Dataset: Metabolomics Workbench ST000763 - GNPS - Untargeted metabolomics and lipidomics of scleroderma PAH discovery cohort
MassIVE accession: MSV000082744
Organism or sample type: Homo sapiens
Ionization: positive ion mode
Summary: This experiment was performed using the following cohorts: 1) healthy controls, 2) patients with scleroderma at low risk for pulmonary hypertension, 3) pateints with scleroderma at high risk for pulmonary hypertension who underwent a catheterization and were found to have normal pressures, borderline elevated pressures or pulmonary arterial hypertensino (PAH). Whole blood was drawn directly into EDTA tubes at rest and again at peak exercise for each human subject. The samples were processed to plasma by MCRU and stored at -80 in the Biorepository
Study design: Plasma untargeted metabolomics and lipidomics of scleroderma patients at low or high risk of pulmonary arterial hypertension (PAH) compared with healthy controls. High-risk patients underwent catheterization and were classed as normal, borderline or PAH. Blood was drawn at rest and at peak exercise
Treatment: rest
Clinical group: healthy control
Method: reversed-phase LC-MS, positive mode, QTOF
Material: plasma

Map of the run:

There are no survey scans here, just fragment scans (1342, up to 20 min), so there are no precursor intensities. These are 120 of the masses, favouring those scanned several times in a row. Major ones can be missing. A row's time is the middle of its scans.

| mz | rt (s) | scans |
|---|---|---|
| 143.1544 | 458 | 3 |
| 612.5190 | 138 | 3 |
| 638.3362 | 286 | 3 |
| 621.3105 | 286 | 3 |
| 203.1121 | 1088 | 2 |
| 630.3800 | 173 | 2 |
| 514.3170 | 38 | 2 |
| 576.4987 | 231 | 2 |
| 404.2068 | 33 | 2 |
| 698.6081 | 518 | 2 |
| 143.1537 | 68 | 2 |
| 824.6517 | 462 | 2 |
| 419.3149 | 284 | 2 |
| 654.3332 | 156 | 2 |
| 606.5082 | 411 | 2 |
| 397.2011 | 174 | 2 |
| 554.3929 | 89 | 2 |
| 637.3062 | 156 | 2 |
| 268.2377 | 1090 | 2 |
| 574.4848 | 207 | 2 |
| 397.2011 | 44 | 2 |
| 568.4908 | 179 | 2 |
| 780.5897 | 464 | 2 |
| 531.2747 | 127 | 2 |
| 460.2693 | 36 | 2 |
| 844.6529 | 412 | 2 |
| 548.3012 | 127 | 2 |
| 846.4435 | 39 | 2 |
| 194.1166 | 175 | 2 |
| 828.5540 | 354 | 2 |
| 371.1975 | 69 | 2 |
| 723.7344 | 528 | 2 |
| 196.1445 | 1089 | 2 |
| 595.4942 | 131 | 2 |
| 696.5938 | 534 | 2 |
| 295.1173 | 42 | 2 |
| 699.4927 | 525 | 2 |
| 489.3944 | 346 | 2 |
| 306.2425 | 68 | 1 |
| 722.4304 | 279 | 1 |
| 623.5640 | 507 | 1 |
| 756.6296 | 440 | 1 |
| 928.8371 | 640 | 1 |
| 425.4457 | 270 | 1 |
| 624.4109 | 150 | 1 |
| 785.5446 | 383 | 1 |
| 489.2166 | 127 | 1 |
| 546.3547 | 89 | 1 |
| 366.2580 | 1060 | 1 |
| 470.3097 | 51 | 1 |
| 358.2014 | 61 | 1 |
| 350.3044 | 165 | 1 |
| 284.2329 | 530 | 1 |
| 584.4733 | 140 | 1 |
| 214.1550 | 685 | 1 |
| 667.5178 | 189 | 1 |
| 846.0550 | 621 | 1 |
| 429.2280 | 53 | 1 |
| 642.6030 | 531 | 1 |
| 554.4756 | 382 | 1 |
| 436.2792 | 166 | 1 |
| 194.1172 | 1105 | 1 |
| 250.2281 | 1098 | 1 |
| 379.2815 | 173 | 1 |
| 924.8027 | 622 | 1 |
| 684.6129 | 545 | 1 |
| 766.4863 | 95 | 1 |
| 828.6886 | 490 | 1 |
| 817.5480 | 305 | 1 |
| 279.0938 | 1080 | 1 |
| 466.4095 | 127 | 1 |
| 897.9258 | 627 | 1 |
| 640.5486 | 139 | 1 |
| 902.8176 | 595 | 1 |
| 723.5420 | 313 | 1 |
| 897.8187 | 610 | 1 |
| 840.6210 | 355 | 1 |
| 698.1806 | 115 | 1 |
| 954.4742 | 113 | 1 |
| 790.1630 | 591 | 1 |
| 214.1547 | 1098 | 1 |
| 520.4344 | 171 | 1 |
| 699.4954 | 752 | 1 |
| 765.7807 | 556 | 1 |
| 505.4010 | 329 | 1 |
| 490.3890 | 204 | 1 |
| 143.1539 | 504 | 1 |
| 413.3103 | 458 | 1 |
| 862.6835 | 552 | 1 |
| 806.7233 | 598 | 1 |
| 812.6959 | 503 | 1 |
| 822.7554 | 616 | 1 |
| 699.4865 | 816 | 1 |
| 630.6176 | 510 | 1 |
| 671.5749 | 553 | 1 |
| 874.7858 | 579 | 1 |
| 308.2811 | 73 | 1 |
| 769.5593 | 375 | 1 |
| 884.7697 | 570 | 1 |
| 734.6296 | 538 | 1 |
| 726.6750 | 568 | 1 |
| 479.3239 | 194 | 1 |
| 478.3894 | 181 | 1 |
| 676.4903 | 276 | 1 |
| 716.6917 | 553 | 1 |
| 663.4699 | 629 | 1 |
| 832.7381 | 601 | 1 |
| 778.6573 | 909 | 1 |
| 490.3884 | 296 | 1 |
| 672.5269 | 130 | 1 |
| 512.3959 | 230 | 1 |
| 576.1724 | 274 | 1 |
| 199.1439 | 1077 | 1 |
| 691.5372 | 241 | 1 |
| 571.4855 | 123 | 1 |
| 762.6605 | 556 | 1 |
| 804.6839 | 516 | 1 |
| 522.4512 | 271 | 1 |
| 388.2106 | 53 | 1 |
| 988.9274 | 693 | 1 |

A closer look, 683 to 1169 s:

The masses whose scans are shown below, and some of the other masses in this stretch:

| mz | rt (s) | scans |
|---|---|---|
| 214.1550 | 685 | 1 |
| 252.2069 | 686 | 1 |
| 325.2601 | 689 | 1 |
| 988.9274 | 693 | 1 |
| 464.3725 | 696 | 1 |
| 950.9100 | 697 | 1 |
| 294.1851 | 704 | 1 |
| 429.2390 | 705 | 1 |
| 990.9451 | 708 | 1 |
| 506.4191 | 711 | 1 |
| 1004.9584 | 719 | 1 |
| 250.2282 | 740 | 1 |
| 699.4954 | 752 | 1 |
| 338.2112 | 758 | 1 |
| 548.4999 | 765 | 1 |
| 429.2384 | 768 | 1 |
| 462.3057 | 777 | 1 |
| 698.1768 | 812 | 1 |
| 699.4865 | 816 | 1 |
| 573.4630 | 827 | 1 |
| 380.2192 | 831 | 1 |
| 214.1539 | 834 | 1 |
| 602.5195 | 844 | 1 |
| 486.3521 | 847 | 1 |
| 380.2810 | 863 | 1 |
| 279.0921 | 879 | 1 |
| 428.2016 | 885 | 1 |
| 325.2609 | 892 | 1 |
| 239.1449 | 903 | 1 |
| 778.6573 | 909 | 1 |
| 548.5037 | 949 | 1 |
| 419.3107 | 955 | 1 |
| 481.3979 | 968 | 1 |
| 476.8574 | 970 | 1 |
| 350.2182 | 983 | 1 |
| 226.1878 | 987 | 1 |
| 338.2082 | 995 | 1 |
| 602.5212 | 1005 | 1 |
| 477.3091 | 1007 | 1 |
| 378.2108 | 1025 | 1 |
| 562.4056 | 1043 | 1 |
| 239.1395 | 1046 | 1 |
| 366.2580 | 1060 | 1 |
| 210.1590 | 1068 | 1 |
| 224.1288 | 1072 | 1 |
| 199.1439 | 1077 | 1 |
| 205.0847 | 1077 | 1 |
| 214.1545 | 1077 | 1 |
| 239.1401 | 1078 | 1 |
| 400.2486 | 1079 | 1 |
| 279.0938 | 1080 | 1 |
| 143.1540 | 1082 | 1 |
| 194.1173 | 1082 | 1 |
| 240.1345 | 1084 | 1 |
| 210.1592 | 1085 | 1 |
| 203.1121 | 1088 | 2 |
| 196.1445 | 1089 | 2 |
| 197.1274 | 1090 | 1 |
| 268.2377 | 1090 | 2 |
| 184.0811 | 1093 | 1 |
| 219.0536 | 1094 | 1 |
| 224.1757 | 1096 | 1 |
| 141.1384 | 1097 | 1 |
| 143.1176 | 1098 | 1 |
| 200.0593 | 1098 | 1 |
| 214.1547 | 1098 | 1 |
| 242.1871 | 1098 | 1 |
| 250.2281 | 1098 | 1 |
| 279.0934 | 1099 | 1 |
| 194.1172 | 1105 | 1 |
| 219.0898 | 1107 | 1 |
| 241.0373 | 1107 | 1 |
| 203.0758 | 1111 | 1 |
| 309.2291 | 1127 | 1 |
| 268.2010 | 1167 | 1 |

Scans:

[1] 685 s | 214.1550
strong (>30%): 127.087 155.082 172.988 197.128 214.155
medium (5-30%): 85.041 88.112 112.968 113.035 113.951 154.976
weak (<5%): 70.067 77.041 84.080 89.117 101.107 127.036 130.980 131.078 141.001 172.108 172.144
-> Ion C10H20N3O2+, likely [M+H]+ of C10H19N3O2; structure open.

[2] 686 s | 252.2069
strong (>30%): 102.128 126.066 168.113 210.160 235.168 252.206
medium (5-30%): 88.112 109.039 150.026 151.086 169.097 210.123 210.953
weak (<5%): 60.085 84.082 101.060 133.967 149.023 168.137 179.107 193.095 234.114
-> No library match. Candidate ion formulas, none certain: C14H26N3O+, score 0.45. Precursor loses C3H6 to 210.160. Low-mass fragments fit 168.113 C8H14N3O+, 126.066 C5H8N3O+, 109.039 C5H5N2O+, 102.128 C6H16N+, 88.112 C5H14N+.

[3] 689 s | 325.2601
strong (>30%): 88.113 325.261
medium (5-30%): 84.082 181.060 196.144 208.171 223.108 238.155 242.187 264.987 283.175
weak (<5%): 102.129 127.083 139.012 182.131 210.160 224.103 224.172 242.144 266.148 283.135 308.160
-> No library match. Candidate ion formulas, none certain: C17H33N4O2+, score 0.12. Low-mass fragments fit 88.113 C5H14N+, 84.082 C5H10N+.

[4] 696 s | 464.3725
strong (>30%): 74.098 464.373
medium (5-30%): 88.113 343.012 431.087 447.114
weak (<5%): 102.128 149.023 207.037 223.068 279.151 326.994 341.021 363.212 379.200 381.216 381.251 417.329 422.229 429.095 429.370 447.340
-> Tentative composition C28H50NO4+. This scan alone may not settle the call.

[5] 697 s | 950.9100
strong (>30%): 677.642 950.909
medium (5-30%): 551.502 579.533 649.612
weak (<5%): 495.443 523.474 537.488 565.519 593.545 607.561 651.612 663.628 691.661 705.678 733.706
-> triacylglycerol; TG 57:0; C60H116O6; [M+NH4]+.
Annotated peaks: 523.474 C33H63O4+ | 551.502 C35H67O4+ | 565.519 C36H69O4+ | 579.533 C37H71O4+ | 649.612 C42H81O4+ | 663.628 C43H83O4+ | 677.642 C44H85O4+ | 691.661 C45H87O4+ | 705.678 C46H89O4+ | 950.909 C60H120NO6+ precursor

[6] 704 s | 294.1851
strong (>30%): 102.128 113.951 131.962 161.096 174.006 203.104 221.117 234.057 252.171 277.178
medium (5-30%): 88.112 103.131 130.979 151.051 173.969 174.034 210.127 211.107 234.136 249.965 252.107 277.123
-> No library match. No confident formula. Low-mass fragments fit 102.128 C6H16N+, 88.112 C5H14N+.

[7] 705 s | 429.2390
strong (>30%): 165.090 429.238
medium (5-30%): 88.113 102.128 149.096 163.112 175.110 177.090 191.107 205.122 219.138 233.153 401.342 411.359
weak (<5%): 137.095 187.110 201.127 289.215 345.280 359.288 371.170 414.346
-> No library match. No confident formula. Low-mass fragments fit 102.128 C6H16N+, 88.113 C5H14N+.

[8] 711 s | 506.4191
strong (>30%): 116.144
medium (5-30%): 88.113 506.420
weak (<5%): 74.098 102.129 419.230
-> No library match. Candidate ion formulas, none certain: C31H56NO4+, score 0.44. Low-mass fragments fit 116.144 C7H18N+.

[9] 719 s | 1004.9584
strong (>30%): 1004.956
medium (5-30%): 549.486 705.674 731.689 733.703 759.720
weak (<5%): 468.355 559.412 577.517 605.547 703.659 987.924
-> [M+NH4]+ of TG 61:1, C64H122O6 (rule-based lipid annotation).
Annotated peaks: 577.517 C37H69O4+ | 703.659 C46H87O4+ | 705.674 C46H89O4+ | 731.689 C48H91O4+ | 759.720 C50H95O4+ | 1004.956 C64H126NO6+ precursor

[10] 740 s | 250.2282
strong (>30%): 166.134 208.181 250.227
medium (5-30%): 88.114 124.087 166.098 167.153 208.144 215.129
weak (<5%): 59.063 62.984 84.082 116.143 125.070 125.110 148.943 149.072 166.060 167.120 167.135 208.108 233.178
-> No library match. Candidate ion formulas, none certain: C15H28N3+, score 0.20. Precursor loses C3H6 to 208.181. Low-mass fragments fit 166.134 C9H16N3+, 124.087 C6H10N3+, 116.143 C7H18N+, 84.082 C5H10N+.

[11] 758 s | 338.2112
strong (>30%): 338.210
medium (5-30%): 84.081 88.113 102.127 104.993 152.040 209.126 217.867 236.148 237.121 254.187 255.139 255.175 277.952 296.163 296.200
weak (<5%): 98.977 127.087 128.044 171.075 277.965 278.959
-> Tentative composition C22H28NO2+.

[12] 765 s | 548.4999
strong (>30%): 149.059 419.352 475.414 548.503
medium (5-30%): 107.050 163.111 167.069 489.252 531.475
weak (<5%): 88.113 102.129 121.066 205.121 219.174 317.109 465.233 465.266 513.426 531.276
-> Likely Irganox 1076, CCCCCCCCCCCCCCCCCCOC(=O)CCc1cc(C(C)(C)C)c(O)c(C(C)(C)C)c1 or a close isomer (C35H62O3, [M+NH4]+). Confidence 0.87.
Annotated peaks: 107.050 C7H7O+ | 149.059 C9H9O2+ | 163.111 C11H15O+ | 419.352 C27H47O3+ | 475.414 C31H55O3+ loss of C4H11N | 531.475 C35H63O3+ loss of NH3 | 548.503 C35H66NO3+ precursor
Chance of each structure for C35H62O3 [M+NH4]+: Irganox 1076, CCCCCCCCCCCCCCCCCCOC(=O)CCc1cc(C(C)(C)C)c(O)c(C(C)(C)C)c1 0.43 | octadecyl 3-(2,3-ditert-butyl-4-hydroxyphenyl)propanoate, CCCCCCCCCCCCCCCCCCOC(=O)CCc1ccc(O)c(C(C)(C)C)c1C(C)(C)C 0.03 | not listed 0.54

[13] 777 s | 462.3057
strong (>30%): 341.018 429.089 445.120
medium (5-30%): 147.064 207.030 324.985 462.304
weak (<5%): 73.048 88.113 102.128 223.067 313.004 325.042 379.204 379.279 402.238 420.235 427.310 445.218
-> Reads as siloxane background ion. Confidence 0.95.

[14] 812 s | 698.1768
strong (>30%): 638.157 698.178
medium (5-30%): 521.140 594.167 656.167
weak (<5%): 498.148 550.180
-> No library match. Candidate ion formulas, none certain: C26H36NO21+, score 0.56. If C26H36NO21+: assigned product ions: 656.167 C24H34NO20+, 638.157 C24H32NO19+, 594.167 C23H32NO17+. Precursor loses C2H4O2 to 638.157.

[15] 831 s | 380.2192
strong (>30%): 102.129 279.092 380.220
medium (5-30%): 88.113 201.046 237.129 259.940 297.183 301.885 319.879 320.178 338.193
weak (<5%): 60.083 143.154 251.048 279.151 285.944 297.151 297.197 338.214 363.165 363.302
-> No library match. No confident formula. Low-mass fragments fit 102.129 C6H16N+, 88.113 C5H14N+.

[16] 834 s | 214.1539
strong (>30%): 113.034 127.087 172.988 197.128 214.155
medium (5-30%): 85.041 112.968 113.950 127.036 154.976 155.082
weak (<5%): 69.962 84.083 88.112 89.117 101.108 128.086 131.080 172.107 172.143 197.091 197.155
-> Ion C10H20N3O2+, likely [M+H]+ of C10H19N3O2; structure open. Confidence 0.83.
Annotated peaks: 88.112 C5H14N+ | 113.034 C4H5N2O2+ | 127.087 C6H11N2O+ loss of C4H9NO | 155.082 C7H11N2O2+ loss of C3H9N | 197.128 C10H17N2O2+ loss of NH3 | 214.155 C10H20N3O2+ precursor

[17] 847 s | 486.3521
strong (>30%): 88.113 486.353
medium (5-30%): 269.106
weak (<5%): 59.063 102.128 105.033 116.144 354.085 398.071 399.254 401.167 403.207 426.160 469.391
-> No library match. No confident formula. Low-mass fragments fit 102.128 C6H16N+, 88.113 C5H14N+.

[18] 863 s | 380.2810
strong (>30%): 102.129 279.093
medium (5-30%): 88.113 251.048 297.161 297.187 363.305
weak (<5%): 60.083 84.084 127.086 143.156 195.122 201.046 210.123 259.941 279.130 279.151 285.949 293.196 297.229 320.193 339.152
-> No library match. No confident formula. Low-mass fragments fit 102.129 C6H16N+, 88.113 C5H14N+.

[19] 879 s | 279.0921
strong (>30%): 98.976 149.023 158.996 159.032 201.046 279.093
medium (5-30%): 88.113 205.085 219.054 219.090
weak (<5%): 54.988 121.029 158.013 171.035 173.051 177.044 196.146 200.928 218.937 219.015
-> Reads as metal adduct ion. Confidence 0.56.

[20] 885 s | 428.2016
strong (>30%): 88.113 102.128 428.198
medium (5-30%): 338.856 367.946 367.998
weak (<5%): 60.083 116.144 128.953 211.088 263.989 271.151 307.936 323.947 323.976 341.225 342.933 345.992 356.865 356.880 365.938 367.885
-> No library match. Candidate ion formulas, none certain: C31H26NO+, score 0.13. Low-mass fragments fit 102.128 C6H16N+, 88.113 C5H14N+.

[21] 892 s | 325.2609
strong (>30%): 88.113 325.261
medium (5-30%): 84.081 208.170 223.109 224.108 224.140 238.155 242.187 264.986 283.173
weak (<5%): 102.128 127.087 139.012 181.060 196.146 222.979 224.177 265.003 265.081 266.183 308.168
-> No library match. No confident formula. Low-mass fragments fit 88.113 C5H14N+, 84.081 C5H10N+.

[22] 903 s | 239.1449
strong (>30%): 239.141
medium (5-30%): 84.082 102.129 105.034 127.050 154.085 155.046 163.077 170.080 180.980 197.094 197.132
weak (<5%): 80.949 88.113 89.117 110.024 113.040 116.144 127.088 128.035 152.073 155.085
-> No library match. No confident formula. Low-mass fragments fit 88.113 C5H14N+.

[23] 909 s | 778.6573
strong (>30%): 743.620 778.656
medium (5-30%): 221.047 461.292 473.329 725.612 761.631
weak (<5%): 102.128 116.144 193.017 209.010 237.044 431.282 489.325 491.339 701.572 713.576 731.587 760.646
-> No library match. No confident formula. Precursor loses NH3 to 761.631, H2O + NH3 to 743.620.

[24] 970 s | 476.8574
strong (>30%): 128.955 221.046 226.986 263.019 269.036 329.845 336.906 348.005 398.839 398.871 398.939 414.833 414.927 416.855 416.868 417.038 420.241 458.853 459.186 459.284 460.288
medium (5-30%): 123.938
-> Reads as inorganic or metal-containing ion. Confidence 0.65.

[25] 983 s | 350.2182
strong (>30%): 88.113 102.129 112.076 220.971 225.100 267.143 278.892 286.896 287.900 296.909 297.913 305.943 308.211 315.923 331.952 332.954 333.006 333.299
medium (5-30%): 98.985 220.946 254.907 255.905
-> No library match. No confident formula. Low-mass fragments fit 112.076 C6H10NO+.

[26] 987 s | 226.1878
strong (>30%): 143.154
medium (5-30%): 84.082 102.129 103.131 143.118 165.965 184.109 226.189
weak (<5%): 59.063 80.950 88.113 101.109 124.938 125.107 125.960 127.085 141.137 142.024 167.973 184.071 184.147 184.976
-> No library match. No confident formula. Low-mass fragments fit 143.154 C8H19N2+.

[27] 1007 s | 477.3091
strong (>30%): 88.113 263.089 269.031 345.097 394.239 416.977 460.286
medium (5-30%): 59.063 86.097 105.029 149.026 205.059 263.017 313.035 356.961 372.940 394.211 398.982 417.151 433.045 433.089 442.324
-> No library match. No confident formula. Low-mass fragments fit 88.113 C5H14N+, 86.097 C5H12N+.

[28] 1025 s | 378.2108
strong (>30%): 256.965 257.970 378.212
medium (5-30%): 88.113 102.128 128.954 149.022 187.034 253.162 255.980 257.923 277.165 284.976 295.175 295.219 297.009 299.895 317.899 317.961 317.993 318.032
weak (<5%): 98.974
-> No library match. No confident formula. Low-mass fragments fit 102.128 C6H16N+, 88.113 C5H14N+.

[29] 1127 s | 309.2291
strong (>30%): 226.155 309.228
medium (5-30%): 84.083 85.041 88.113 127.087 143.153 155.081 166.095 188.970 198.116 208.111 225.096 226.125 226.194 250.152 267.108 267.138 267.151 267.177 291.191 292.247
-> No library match. No confident formula. Low-mass fragments fit 127.087 C6H11N2O+, 88.113 C5H14N+.

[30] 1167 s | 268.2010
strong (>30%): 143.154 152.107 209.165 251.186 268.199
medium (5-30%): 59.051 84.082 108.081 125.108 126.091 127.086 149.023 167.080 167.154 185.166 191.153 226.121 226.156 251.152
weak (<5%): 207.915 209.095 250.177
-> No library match. Candidate ion formulas, none certain: C14H26N3O2+, score 0.10. Low-mass fragments fit 167.154 C10H19N2+, 143.154 C8H19N2+, 125.108 C7H13N2+, 108.081 C7H10N+, 84.082 C5H10N+.

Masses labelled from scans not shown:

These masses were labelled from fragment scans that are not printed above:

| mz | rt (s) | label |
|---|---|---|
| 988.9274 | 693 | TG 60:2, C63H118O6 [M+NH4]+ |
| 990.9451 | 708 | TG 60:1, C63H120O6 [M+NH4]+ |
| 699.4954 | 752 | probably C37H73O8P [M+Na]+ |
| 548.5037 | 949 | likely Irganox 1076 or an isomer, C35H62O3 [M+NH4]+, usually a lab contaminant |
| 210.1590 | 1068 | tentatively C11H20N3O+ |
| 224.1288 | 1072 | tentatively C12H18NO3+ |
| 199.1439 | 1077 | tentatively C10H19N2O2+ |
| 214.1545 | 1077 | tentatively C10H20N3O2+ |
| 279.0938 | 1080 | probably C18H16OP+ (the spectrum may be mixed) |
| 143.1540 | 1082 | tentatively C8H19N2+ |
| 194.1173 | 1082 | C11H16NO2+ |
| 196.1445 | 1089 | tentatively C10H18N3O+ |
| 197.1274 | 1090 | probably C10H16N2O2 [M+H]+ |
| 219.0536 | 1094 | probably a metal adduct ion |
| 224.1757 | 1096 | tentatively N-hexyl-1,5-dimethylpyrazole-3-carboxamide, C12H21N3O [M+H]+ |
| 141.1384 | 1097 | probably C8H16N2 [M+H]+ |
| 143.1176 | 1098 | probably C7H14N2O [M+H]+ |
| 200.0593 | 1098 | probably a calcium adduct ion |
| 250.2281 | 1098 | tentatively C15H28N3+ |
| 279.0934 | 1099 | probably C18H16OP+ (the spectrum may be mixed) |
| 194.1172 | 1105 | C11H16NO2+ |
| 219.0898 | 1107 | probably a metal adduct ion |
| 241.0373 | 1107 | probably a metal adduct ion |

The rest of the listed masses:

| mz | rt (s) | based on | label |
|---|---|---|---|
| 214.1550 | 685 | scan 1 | probably C10H19N3O2 [M+H]+ |
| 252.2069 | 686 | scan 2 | unassigned |
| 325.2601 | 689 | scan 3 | unassigned |
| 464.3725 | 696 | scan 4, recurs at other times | tentatively C28H50NO4+ (perhaps background, or a peak's tail) |
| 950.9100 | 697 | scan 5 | TG 57:0, C60H116O6 [M+NH4]+ |
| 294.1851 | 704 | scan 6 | unassigned |
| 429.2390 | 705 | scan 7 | unassigned |
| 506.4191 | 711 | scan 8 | unassigned |
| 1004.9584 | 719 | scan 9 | TG 61:1, C64H122O6 [M+NH4]+ |
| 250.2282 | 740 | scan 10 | unassigned |
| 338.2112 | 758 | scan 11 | tentatively C22H28NO2+ |
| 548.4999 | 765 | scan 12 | likely Irganox 1076 or an isomer, C35H62O3 [M+NH4]+, usually a lab contaminant |
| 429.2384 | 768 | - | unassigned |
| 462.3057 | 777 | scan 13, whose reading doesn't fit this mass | unassigned |
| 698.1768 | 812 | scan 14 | unassigned |
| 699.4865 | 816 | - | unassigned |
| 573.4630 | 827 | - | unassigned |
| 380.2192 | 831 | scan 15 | unassigned |
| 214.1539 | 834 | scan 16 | probably C10H19N3O2 [M+H]+ |
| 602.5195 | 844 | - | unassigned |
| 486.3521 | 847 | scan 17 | unassigned |
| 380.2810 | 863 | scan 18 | unassigned |
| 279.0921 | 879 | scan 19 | probably a metal adduct ion |
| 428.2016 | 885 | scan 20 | unassigned |
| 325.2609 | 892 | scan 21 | unassigned |
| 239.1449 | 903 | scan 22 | unassigned |
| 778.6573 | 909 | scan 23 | unassigned |
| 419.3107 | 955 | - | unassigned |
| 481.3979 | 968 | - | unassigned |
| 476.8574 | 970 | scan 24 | probably an inorganic or metal-containing ion |
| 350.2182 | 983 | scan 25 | unassigned |
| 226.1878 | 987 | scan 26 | unassigned |
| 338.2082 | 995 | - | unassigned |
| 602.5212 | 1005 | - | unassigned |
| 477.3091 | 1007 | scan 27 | unassigned |
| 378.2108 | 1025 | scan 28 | unassigned |
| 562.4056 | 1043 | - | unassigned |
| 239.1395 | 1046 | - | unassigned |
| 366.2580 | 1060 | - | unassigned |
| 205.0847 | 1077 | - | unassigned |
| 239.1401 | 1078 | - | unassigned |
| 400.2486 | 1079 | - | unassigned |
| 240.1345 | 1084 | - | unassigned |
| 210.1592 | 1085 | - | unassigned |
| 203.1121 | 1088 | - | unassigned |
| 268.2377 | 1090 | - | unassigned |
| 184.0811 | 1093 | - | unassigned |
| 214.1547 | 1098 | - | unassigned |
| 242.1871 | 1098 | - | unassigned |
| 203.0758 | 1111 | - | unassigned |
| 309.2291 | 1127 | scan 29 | unassigned |
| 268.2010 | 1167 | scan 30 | unassigned |